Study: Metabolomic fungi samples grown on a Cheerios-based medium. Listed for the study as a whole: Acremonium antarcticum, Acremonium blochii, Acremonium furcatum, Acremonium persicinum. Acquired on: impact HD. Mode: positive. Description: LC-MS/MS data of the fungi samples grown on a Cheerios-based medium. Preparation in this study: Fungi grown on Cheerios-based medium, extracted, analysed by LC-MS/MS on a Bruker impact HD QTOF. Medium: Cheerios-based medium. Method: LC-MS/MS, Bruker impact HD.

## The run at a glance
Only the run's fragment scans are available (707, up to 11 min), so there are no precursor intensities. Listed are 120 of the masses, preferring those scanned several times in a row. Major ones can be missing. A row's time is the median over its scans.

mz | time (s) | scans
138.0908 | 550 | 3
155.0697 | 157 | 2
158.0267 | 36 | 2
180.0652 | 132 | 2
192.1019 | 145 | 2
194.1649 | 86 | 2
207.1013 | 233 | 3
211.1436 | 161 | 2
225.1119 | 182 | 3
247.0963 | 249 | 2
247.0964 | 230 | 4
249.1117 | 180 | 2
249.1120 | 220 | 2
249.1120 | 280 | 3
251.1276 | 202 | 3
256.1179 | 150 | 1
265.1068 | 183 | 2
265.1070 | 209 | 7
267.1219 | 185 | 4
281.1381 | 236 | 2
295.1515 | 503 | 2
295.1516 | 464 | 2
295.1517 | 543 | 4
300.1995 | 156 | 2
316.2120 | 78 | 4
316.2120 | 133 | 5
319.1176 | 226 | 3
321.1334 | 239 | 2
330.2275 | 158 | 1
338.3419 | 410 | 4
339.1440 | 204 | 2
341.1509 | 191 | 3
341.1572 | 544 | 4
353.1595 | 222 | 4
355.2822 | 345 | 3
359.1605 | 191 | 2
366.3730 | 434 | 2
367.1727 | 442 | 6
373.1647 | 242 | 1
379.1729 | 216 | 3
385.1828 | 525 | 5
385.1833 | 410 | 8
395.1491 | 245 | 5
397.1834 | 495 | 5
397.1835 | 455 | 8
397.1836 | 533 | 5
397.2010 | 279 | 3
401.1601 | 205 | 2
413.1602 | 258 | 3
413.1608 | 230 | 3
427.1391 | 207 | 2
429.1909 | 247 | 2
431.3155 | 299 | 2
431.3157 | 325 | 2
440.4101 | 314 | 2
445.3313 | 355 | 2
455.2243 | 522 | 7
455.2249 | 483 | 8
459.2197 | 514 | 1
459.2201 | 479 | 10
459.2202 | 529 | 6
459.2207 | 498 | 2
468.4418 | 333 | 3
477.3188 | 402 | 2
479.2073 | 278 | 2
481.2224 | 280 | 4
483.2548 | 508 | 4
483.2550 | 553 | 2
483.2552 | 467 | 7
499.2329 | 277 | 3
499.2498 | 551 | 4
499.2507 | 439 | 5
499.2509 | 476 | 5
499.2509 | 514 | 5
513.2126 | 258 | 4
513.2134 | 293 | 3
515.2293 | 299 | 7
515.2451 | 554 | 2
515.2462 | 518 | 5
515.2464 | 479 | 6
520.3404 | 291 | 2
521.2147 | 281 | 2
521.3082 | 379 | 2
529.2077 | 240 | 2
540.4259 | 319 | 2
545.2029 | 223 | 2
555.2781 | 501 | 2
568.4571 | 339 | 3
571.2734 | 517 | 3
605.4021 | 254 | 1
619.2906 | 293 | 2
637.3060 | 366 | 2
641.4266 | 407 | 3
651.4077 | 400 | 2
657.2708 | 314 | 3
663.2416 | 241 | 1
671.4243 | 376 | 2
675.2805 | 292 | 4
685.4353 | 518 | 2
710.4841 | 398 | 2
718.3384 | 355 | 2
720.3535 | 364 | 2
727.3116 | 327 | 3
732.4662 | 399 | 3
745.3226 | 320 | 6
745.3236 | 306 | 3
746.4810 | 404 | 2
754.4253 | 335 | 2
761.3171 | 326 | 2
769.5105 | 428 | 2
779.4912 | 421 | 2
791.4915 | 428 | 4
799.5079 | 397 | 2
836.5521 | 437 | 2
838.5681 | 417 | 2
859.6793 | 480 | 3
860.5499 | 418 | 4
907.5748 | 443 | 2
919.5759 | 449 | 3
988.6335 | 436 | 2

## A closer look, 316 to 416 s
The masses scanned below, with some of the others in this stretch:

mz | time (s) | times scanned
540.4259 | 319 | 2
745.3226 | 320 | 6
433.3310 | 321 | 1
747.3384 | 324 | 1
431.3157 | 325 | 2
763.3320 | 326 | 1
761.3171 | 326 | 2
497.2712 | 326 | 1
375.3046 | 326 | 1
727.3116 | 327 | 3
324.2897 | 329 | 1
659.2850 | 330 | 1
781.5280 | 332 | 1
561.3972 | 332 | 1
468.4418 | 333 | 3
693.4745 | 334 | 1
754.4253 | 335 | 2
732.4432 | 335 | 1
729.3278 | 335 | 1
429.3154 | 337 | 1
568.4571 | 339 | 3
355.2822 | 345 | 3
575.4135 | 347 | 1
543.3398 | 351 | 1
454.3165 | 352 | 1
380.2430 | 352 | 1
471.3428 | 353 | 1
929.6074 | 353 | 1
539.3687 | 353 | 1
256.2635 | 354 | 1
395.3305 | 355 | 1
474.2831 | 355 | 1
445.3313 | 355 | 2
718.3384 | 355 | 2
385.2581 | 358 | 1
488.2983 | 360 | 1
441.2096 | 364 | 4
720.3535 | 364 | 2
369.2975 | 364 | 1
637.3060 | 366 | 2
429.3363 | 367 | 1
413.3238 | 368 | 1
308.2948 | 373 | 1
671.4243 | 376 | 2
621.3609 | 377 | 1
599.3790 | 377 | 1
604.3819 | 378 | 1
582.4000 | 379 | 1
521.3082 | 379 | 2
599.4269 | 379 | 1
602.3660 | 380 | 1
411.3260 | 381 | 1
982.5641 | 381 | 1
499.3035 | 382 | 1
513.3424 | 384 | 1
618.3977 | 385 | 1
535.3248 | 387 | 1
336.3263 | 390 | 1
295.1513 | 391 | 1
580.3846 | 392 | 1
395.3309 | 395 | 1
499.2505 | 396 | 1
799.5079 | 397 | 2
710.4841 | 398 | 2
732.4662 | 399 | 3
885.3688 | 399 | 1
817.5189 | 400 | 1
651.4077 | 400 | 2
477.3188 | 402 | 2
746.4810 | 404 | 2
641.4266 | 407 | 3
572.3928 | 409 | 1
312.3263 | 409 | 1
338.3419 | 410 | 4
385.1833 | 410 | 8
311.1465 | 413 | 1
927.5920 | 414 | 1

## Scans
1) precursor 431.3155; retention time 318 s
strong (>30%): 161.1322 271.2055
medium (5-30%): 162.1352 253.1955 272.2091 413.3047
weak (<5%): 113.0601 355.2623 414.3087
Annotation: C27H43O4+; most likely C27H42O4 as [M+H]+. No structure assigned. (p = 0.97).
Assigned peaks: m/z 113.0601 C6H9O2+; m/z 161.1322 C12H17+; m/z 253.1955 C19H25+ (C8H18O4 lost); m/z 271.2055 C19H27O+ (C8H16O3 lost); m/z 355.2623 C24H35O2+ (C3H8O2 lost); m/z 413.3047 C27H41O3+ (H2O lost)

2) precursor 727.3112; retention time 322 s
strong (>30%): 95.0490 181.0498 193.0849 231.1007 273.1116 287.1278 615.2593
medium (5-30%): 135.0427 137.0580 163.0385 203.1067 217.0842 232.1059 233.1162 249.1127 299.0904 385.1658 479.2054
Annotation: Tentative composition C42H47O11+. Another ion of the same compound would help confirm this. (p = 0.87).
Assigned peaks: m/z 95.0490 C6H7O+; m/z 163.0385 C9H7O3+; m/z 181.0498 C9H9O4+; m/z 193.0849 C11H13O3+; m/z 203.1067 C13H15O2+; m/z 217.0842 C13H13O3+; m/z 231.1007 C14H15O3+; m/z 233.1162 C14H17O3+; m/z 249.1127 C14H17O4+; m/z 273.1116 C16H17O4+; m/z 287.1278 C17H19O4+; m/z 299.0904 C17H15O5+; m/z 385.1658 C22H25O6+; m/z 479.2054 C28H31O7+; m/z 615.2593 C36H39O9+ (C6H8O2 lost)

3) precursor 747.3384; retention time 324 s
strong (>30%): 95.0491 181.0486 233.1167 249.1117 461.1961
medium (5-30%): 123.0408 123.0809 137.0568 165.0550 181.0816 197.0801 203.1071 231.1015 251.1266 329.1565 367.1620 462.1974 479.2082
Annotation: Fragments with one fitting formula: 95.0491 C6H7O+.

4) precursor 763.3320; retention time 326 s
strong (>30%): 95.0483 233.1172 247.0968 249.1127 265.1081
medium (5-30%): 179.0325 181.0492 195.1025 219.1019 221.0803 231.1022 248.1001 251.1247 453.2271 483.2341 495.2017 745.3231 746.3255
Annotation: Tentative composition C42H51O13+. (p = 0.64).
Assigned peaks: m/z 95.0483 C6H7O+; m/z 179.0325 C9H7O4+; m/z 181.0492 C9H9O4+; m/z 219.1019 C13H15O3+; m/z 221.0803 C12H13O4+; m/z 231.1022 C14H15O3+; m/z 233.1172 C14H17O3+; m/z 247.0968 C14H15O4+; m/z 249.1127 C14H17O4+; m/z 453.2271 C27H33O6+; m/z 483.2341 C28H35O7+; m/z 495.2017 C28H31O8+; m/z 745.3231 C42H49O12+ (H2O lost); m/z 746.3255 C42H50O12+•

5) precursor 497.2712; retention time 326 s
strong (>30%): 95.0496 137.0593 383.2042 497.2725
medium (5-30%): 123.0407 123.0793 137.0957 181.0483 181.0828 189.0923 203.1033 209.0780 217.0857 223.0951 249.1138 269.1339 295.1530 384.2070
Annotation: Fragments with one fitting formula: 95.0496 C6H7O+.

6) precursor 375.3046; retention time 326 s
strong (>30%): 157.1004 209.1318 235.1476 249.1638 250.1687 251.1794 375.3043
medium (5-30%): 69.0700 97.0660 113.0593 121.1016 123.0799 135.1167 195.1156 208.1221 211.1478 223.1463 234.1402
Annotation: Tentative composition C28H39+. Another ion of the same compound would help confirm this. (p = 0.69).
Assigned peaks: m/z 69.0700 C5H9+; m/z 121.1016 C9H13+; m/z 135.1167 C10H15+; m/z 157.1004 C12H13+; m/z 195.1156 C15H15+ (C13H24 lost); m/z 209.1318 C16H17+ (C12H22 lost); m/z 211.1478 C16H19+ (C12H20 lost); m/z 223.1463 C17H19+ (C11H20 lost); m/z 234.1402 C18H18+•; m/z 235.1476 C18H19+ (C10H20 lost); m/z 249.1638 C19H21+ (C9H18 lost); m/z 251.1794 C19H23+ (C9H16 lost); m/z 375.3043 C28H39+ (precursor)

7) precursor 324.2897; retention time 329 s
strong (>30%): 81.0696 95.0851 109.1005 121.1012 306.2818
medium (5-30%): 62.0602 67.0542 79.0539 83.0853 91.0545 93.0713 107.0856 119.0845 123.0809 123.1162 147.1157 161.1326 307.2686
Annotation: C20H38NO2+; most likely C20H37NO2 as [M+H]+. No structure assigned. (p = 0.98).
Assigned peaks: m/z 62.0602 C2H8NO+; m/z 67.0542 C5H7+; m/z 79.0539 C6H7+; m/z 81.0696 C6H9+; m/z 83.0853 C6H11+; m/z 91.0545 C7H7+; m/z 95.0851 C7H11+; m/z 107.0856 C8H11+; m/z 109.1005 C8H13+; m/z 119.0845 C9H11+; m/z 121.1012 C9H13+; m/z 123.1162 C9H15+; m/z 147.1157 C11H15+; m/z 161.1326 C12H17+

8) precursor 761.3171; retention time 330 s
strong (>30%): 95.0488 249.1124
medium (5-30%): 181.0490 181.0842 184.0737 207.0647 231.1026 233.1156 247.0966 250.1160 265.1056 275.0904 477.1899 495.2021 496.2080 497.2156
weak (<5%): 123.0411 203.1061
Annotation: C42H49O13+; most likely C42H48O13 as [M+H]+. No structure assigned. A better scan would help confirm this. (p = 0.71).
Assigned peaks: m/z 95.0488 C6H7O+; m/z 181.0490 C9H9O4+; m/z 203.1061 C13H15O2+; m/z 207.0647 C11H11O4+; m/z 233.1156 C14H17O3+; m/z 247.0966 C14H15O4+; m/z 249.1124 C14H17O4+; m/z 265.1056 C14H17O5+; m/z 275.0904 C15H15O5+; m/z 477.1899 C28H29O7+; m/z 495.2021 C28H31O8+; m/z 497.2156 C28H33O8+

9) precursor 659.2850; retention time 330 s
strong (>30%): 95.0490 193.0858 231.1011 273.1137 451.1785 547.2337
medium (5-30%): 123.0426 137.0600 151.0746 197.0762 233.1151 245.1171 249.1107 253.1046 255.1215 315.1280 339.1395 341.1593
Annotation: No confident match or formula.

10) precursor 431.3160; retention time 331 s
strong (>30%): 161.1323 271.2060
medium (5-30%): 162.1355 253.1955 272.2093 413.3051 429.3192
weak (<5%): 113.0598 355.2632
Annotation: The ion is C27H43O4+. (p = 0.99).
Assigned peaks: m/z 113.0598 C6H9O2+; m/z 161.1323 C12H17+; m/z 253.1955 C19H25+ (C8H18O4 lost); m/z 271.2060 C19H27O+ (C8H16O3 lost); m/z 355.2632 C24H35O2+ (C3H8O2 lost); m/z 413.3051 C27H41O3+ (H2O lost)

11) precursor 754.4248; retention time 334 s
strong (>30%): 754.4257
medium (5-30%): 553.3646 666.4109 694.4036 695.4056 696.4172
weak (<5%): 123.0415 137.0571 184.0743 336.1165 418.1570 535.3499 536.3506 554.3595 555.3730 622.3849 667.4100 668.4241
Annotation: Neutral losses: C2H4O2 to 694.4036, C3H2O3 to 668.4241.

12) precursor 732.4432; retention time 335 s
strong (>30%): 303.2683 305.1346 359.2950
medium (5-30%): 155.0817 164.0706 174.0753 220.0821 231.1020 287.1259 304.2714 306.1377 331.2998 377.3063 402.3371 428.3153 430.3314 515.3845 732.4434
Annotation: Candidate ion formulas, none certain: C39H62N3O10+, score 0.16.

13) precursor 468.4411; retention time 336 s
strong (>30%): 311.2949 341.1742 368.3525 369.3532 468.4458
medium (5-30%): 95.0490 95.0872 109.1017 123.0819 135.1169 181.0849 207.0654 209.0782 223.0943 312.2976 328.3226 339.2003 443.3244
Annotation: Tentative composition C29H58NO3+.

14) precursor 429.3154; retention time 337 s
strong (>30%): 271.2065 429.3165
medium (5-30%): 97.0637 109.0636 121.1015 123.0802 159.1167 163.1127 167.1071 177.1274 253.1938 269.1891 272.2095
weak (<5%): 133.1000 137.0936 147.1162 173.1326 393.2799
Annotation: Candidate ion formulas, none certain: C31H41O+, score 0.74. Under C31H41O+: assigned ions: 271.2065 C19H27O+, 269.1891 C19H25O+, 253.1938 C19H25+, 177.1274 C12H17O+, 173.1326 C13H17+, 159.1167 C12H15+, 147.1162 C11H15+, 133.1000 C10H13+, 121.1015 C9H13+, 109.0636 C7H9O+, 97.0637 C6H9O+.

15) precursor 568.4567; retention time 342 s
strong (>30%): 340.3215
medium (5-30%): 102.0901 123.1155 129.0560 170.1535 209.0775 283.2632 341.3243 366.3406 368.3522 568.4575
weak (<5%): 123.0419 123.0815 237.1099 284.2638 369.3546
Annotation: C33H62NO6+; most likely C33H61NO6 as [M+H]+. No structure assigned. A better scan would help confirm this. (p = 0.78).
Assigned peaks: m/z 170.1535 C10H20NO+; m/z 283.2632 C18H35O2+; m/z 340.3215 C21H42NO2+; m/z 368.3522 C23H46NO2+; m/z 568.4575 C33H62NO6+ (precursor)
Candidates for C33H61NO6 [M+H]+, with the chance of each: CCCCCCCCCCCCCCCCCC(=O)OCCN1C(C)(C)CC(OC(=O)CCC(=O)O)CC1(C)C (in silico) 0.15; none of these 0.85

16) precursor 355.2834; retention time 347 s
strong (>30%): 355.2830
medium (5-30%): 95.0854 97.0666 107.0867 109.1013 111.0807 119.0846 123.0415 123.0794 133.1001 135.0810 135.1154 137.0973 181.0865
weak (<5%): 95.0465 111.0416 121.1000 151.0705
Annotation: Tentative composition C21H39O4+.

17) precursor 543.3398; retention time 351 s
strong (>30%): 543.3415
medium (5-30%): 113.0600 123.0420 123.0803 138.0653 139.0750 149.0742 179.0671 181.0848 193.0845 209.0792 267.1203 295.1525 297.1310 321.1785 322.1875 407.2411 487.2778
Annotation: Neutral losses: C4H8 to 487.2778. Fragments with one fitting formula: 138.0653 C6H8N3O+, 113.0600 C6H9O2+.

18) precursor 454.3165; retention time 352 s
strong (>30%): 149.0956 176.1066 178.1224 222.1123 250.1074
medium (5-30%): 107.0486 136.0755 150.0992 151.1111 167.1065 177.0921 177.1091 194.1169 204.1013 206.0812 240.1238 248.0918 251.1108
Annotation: Tentative composition C25H44NO6+. Another ion of the same compound would help confirm this. (p = 0.62).
Assigned peaks: m/z 107.0486 C7H7O+; m/z 136.0755 C8H10NO+; m/z 149.0956 C10H13O+; m/z 151.1111 C10H15O+; m/z 167.1065 C10H15O2+; m/z 176.1066 C11H14NO+; m/z 178.1224 C11H16NO+; m/z 194.1169 C11H16NO2+; m/z 204.1013 C12H14NO2+; m/z 206.0812 C11H12NO3+; m/z 222.1123 C12H16NO3+; m/z 240.1238 C12H18NO4+; m/z 248.0918 C13H14NO4+

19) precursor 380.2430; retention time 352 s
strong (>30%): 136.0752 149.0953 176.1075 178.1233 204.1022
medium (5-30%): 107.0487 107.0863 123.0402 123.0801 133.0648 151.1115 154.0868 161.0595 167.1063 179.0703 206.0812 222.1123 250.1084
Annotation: C21H34NO5+; most likely C21H33NO5 as [M+H]+. No structure assigned. (p = 0.81).
Assigned peaks: m/z 107.0487 C7H7O+; m/z 133.0648 C9H9O+; m/z 136.0752 C8H10NO+; m/z 149.0953 C10H13O+; m/z 151.1115 C10H15O+; m/z 154.0868 C8H12NO2+; m/z 161.0595 C10H9O2+; m/z 167.1063 C10H15O2+; m/z 176.1075 C11H14NO+; m/z 179.0703 C10H11O3+; m/z 204.1022 C12H14NO2+ (C9H20O3 lost); m/z 206.0812 C11H12NO3+ (C10H22O2 lost); m/z 222.1123 C12H16NO3+ (C9H18O2 lost)

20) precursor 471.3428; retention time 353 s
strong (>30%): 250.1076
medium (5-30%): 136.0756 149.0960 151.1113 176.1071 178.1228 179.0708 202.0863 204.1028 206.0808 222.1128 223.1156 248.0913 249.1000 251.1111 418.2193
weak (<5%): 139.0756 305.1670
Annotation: Tentative composition C25H47N2O6+. Another ion of the same compound would help confirm this. (p = 0.53).
Assigned peaks: m/z 136.0756 C8H10NO+; m/z 139.0756 C8H11O2+; m/z 149.0960 C10H13O+; m/z 151.1113 C10H15O+; m/z 176.1071 C11H14NO+; m/z 178.1228 C11H16NO+; m/z 179.0708 C10H11O3+; m/z 202.0863 C12H12NO2+; m/z 206.0808 C11H12NO3+; m/z 222.1128 C12H16NO3+; m/z 248.0913 C13H14NO4+; m/z 250.1076 C13H16NO4+

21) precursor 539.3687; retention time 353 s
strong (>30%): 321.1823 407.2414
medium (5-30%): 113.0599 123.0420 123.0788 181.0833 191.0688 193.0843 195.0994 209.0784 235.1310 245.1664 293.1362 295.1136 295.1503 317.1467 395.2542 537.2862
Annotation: Fragments with one fitting formula: 113.0599 C6H9O2+.

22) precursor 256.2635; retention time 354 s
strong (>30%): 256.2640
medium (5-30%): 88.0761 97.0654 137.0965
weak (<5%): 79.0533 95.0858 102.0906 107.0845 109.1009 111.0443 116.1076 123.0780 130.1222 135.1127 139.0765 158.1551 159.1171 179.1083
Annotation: C16H34NO+; most likely C16H33NO as [M+H]+. No structure assigned.

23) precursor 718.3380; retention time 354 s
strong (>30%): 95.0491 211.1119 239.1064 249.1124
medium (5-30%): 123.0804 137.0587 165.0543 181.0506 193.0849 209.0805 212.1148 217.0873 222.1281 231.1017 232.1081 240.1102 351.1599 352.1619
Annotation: Fragments with one fitting formula: 95.0491 C6H7O+.

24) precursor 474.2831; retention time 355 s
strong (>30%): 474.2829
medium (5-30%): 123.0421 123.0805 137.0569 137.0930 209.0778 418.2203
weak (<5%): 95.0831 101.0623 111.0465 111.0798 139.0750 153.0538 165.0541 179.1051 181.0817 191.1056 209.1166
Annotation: Neutral losses: C4H8 to 418.2203.

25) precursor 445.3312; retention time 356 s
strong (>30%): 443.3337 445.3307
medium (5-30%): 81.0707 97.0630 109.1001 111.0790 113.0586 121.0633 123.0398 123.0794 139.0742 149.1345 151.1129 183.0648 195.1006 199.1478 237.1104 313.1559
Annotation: Tentative composition C28H45O4+. A better scan would help confirm this. Much of the strong signal is not assigned to this ion.

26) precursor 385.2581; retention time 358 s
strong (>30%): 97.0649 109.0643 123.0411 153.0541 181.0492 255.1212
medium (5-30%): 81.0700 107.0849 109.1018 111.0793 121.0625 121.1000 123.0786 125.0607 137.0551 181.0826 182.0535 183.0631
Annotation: C21H37O6+; most likely C21H36O6 as [M+H]+. No structure assigned. (p = 0.90).
Assigned peaks: m/z 81.0700 C6H9+; m/z 97.0649 C6H9O+; m/z 107.0849 C8H11+; m/z 109.0643 C7H9O+; m/z 109.1018 C8H13+; m/z 111.0793 C7H11O+; m/z 121.1000 C9H13+; m/z 153.0541 C8H9O3+; m/z 181.0492 C9H9O4+; m/z 255.1212 C13H19O5+ (C8H18O lost)
Candidates for C21H36O6 [M+H]+, with the chance of each: tributyl cyclohexane-1,2,3-tricarboxylate, CCCCOC(=O)C1CCCC(C(=O)OCCCC)C1C(=O)OCCCC 0.11; tributyl cyclohexane-1,2,4-tricarboxylate, CCCCOC(=O)C1CCC(C(=O)OCCCC)C(C(=O)OCCCC)C1 0.07; tributyl cyclohexane-1,3,5-tricarboxylate, CCCCOC(=O)C1CC(C(=O)OCCCC)CC(C(=O)OCCCC)C1 0.04; tris(2-methylpropyl) cyclohexane-1,2,3-tricarboxylate, CC(C)COC(=O)C1CCCC(C(=O)OCC(C)C)C1C(=O)OCC(C)C 0.03; none of these 0.75

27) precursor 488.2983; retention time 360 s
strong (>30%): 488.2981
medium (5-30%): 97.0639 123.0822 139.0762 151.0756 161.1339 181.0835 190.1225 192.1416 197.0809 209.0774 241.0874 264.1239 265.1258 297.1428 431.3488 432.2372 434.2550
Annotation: Tentative composition C26H43NNaO6+. A better scan would help confirm this. (p = 0.84).
Assigned peaks: m/z 97.0639 C6H9O+; m/z 151.0756 C9H11O2+; m/z 181.0835 C8H14NaO3+; m/z 190.1225 C12H16NO+; m/z 197.0809 C10H13O4+; m/z 209.0774 C9H14NaO4+; m/z 264.1239 C14H18NO4+; m/z 488.2981 C26H43NNaO6+ (precursor)

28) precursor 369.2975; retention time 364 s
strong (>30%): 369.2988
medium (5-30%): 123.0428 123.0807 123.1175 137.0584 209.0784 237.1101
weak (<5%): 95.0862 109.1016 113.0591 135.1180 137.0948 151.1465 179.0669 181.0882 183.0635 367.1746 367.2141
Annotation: Fragments with one fitting formula: 109.1016 C8H13+, 95.0862 C7H11+.

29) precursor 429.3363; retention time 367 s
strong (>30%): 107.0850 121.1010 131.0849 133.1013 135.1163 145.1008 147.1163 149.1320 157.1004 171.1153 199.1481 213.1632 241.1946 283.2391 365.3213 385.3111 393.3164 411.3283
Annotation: C28H45O3+; most likely C28H44O3 as [M+H]+. No structure assigned. (p = 0.74).
Assigned peaks: m/z 107.0850 C8H11+; m/z 121.1010 C9H13+; m/z 131.0849 C10H11+; m/z 133.1013 C10H13+; m/z 135.1163 C10H15+; m/z 145.1008 C11H13+; m/z 147.1163 C11H15+; m/z 149.1320 C11H17+; m/z 157.1004 C12H13+; m/z 199.1481 C15H19+; m/z 213.1632 C16H21+; m/z 241.1946 C18H25+ (C10H20O3 lost); m/z 365.3213 C27H41+ (CH2O2 + H2O lost); m/z 385.3111 C26H41O2+ (C2H4O lost); m/z 393.3164 C28H41O+ (2 H2O lost)

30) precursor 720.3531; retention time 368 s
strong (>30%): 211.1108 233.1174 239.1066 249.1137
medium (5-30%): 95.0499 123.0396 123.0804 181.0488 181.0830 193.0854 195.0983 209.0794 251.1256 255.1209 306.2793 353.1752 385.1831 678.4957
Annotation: No annotation.

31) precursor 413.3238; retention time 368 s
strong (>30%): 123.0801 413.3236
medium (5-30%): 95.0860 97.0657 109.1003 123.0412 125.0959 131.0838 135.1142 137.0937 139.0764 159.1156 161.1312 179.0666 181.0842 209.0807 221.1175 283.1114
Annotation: Fragments with one fitting formula: 161.1312 C12H17+, 159.1156 C12H15+, 125.0959 C8H13O+, 109.1003 C8H13+, 95.0860 C7H11+.

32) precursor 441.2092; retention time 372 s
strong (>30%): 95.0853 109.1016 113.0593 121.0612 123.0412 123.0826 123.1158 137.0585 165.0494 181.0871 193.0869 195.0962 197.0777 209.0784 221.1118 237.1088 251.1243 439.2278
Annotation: C20H34NaO9+; most likely C20H34O9 as [M+Na]+. No structure assigned. A better scan would help confirm this. (p = 0.80).
Assigned peaks: m/z 95.0853 C7H11+; m/z 109.1016 C8H13+; m/z 113.0593 C6H9O2+; m/z 121.0612 C6H10NaO+; m/z 123.1158 C9H15+; m/z 197.0777 C8H14NaO4+; m/z 209.0784 C9H14NaO4+; m/z 237.1088 C11H18NaO4+; m/z 251.1243 C12H20NaO4+ (C8H14O5 lost)

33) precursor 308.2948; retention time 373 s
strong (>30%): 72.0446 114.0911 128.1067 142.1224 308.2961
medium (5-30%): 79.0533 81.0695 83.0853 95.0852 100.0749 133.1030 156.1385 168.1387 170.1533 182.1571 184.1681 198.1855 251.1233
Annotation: A weak lead: FA 18:2 amide of dimethylamine, C20H37NO, [M+H]+. (p = 0.58).
Assigned peaks: m/z 72.0446 C3H6NO+; m/z 79.0533 C6H7+; m/z 81.0695 C6H9+; m/z 83.0853 C6H11+; m/z 95.0852 C7H11+; m/z 100.0749 C5H10NO+; m/z 114.0911 C6H12NO+ (C14H26 lost); m/z 128.1067 C7H14NO+ (C13H24 lost); m/z 142.1224 C8H16NO+ (C12H22 lost); m/z 156.1385 C9H18NO+ (C11H20 lost); m/z 168.1387 C10H18NO+ (C10H20 lost); m/z 170.1533 C10H20NO+ (C10H18 lost); m/z 184.1681 C11H22NO+ (C9H16 lost); m/z 198.1855 C12H24NO+ (C8H14 lost); m/z 308.2961 C20H38NO+ (precursor)

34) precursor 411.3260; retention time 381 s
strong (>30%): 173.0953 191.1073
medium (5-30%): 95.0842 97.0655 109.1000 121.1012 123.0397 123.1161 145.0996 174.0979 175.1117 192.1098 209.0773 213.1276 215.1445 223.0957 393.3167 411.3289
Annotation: C28H43O2+; most likely C28H42O2 as [M+H]+. No structure assigned. (p = 0.80).
Assigned peaks: m/z 97.0655 C6H9O+; m/z 109.1000 C8H13+; m/z 121.1012 C9H13+; m/z 123.1161 C9H15+; m/z 173.0953 C12H13O+; m/z 175.1117 C12H15O+; m/z 191.1073 C12H15O2+; m/z 213.1276 C15H17O+ (C13H26O lost); m/z 411.3289 C28H43O2+ (precursor)
Candidates, with the chance of each: C=C(CCC(C)C1CCC2C3=C(CCC21C)C1(C)CCC(O)CC1=CC3=O)C(C)C as [M+H]+ (in silico) 0.13; Ergosterol peroxide, CC(C)C(C)C=CC(C)C1CCC2C1(C)CCC1C23C=CC2(CC(O)CCC12C)OO3 as [M+H-H2O]+ 0.07; none of these 0.80

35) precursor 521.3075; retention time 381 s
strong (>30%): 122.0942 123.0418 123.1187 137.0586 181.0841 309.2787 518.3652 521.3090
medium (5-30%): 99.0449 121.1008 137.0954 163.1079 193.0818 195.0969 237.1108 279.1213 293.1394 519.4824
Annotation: C27H46NaO8+; most likely C27H46O8 as [M+Na]+. No structure assigned. A better scan would help confirm this. (p = 0.77).
Assigned peaks: m/z 121.1008 C9H13+; m/z 137.0954 C9H13O+; m/z 181.0841 C8H14NaO3+; m/z 237.1108 C13H17O4+; m/z 279.1213 C15H19O5+; m/z 293.1394 C16H21O5+; m/z 309.2787 C20H37O2+; m/z 521.3090 C27H46NaO8+ (precursor)

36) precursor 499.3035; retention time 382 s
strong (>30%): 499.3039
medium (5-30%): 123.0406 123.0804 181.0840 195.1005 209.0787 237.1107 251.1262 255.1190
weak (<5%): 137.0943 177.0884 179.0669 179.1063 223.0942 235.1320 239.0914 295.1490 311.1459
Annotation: C28H44NaO6+; most likely C28H44O6 as [M+Na]+. No structure assigned. Another ion of the same compound would help confirm this. (p = 0.74).
Assigned peaks: m/z 137.0943 C7H14NaO+; m/z 177.0884 C9H14NaO2+; m/z 179.0669 C8H12NaO3+; m/z 179.1063 C11H15O2+; m/z 181.0840 C8H14NaO3+; m/z 195.1005 C11H15O3+; m/z 209.0787 C9H14NaO4+; m/z 223.0942 C10H16NaO4+; m/z 235.1320 C14H19O3+; m/z 237.1107 C13H17O4+; m/z 239.0914 C12H15O5+; m/z 255.1190 C11H20NaO5+; m/z 311.1459 C14H24NaO6+ (C14H20 lost); m/z 499.3039 C28H44NaO6+ (precursor)

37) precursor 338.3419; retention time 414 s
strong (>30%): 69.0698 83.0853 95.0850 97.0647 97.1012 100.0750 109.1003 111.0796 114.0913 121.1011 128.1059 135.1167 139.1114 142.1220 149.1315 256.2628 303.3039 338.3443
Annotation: Tentative: FA 22:1 amide (C22H43NO, [M+H]+). The chain is known only by its carbons and double bonds.
Assigned peaks: m/z 69.0698 C5H9+; m/z 83.0853 C6H11+; m/z 95.0850 C7H11+; m/z 97.0647 C6H9O+; m/z 97.1012 C7H13+; m/z 100.0750 C5H10NO+; m/z 109.1003 C8H13+; m/z 111.0796 C7H11O+; m/z 114.0913 C6H12NO+; m/z 121.1011 C9H13+; m/z 128.1059 C7H14NO+; m/z 135.1167 C10H15+; m/z 139.1114 C9H15O+ (C13H29N lost); m/z 142.1220 C8H16NO+ (C14H28 lost); m/z 149.1315 C11H17+; m/z 303.3039 C22H39+ (H2O + NH3 lost); m/z 338.3443 C22H44NO+ (precursor)

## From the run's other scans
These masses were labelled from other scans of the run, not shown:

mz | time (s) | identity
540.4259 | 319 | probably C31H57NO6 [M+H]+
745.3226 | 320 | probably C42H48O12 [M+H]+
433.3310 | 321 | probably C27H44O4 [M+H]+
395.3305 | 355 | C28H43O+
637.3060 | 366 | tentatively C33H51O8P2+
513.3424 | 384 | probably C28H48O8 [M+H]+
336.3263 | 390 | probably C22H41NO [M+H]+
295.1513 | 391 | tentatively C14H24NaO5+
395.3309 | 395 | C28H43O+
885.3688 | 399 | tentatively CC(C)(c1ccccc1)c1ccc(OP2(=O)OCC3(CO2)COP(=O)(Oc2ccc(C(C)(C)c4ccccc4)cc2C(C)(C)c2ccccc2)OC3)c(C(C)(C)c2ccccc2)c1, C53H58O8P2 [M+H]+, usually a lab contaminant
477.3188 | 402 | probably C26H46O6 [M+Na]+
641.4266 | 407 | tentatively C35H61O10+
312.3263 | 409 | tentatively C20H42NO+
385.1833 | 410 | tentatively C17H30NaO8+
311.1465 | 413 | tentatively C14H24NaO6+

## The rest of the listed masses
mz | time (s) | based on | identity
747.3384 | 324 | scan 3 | not assigned
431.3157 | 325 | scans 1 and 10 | probably C27H42O4 [M+H]+
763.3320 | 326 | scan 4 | tentatively C42H51O13+
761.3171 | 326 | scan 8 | probably C42H48O13 [M+H]+
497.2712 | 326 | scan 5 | not assigned
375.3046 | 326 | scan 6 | tentatively C28H39+
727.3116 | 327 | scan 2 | tentatively C42H47O11+
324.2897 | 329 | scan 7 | probably C20H37NO2 [M+H]+
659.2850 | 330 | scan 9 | not assigned
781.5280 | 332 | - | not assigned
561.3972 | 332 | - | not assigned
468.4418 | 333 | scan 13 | tentatively C29H58NO3+
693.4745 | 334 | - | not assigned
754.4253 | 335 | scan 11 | not assigned
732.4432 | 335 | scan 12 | not assigned
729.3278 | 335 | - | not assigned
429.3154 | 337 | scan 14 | not assigned
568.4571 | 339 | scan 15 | probably C33H61NO6 [M+H]+
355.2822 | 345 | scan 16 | tentatively C21H39O4+
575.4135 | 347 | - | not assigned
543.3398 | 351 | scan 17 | not assigned
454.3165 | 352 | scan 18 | tentatively C25H44NO6+
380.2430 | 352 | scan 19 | probably C21H33NO5 [M+H]+
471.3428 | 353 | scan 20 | tentatively C25H47N2O6+
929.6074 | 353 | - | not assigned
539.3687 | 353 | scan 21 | not assigned
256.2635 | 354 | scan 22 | probably C16H33NO [M+H]+
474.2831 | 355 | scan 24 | not assigned
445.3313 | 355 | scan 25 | tentatively C28H45O4+ (the spectrum may be mixed)
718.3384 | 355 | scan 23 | not assigned
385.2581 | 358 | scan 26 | probably C21H36O6 [M+H]+
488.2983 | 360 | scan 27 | tentatively C26H43NNaO6+
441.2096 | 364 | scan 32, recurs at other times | probably C20H34O9 [M+Na]+ (perhaps background, or a peak's tail)
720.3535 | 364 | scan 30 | not assigned
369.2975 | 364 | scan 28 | not assigned
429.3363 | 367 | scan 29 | probably C28H44O3 [M+H]+
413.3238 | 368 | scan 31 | not assigned
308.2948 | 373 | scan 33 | tentatively FA 18:2 amide of dimethylamine, C20H37NO [M+H]+
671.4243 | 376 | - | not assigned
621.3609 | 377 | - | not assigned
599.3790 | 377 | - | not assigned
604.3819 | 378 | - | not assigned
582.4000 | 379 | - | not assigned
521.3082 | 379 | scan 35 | probably C27H46O8 [M+Na]+
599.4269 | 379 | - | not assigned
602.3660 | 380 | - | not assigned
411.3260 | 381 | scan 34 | probably C28H42O2 [M+H]+
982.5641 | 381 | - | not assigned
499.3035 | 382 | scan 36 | probably C28H44O6 [M+Na]+
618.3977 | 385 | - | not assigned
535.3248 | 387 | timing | probably [M+Na]+ of the molecule that gives 513.3424 (C28H48O8)
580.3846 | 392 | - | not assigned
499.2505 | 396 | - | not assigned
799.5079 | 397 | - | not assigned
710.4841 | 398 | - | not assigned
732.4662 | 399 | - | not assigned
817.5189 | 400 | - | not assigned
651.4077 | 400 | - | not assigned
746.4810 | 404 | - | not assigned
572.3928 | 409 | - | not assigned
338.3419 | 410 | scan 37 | tentatively FA 22:1 amide or an isomer, C22H43NO [M+H]+, usually a lab contaminant
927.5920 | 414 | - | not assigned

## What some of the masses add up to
- At 384 s, 2 masses probably come from one molecule, C28H48O8: 513.3424 [M+H]+ and 535.3248 [M+Na]+.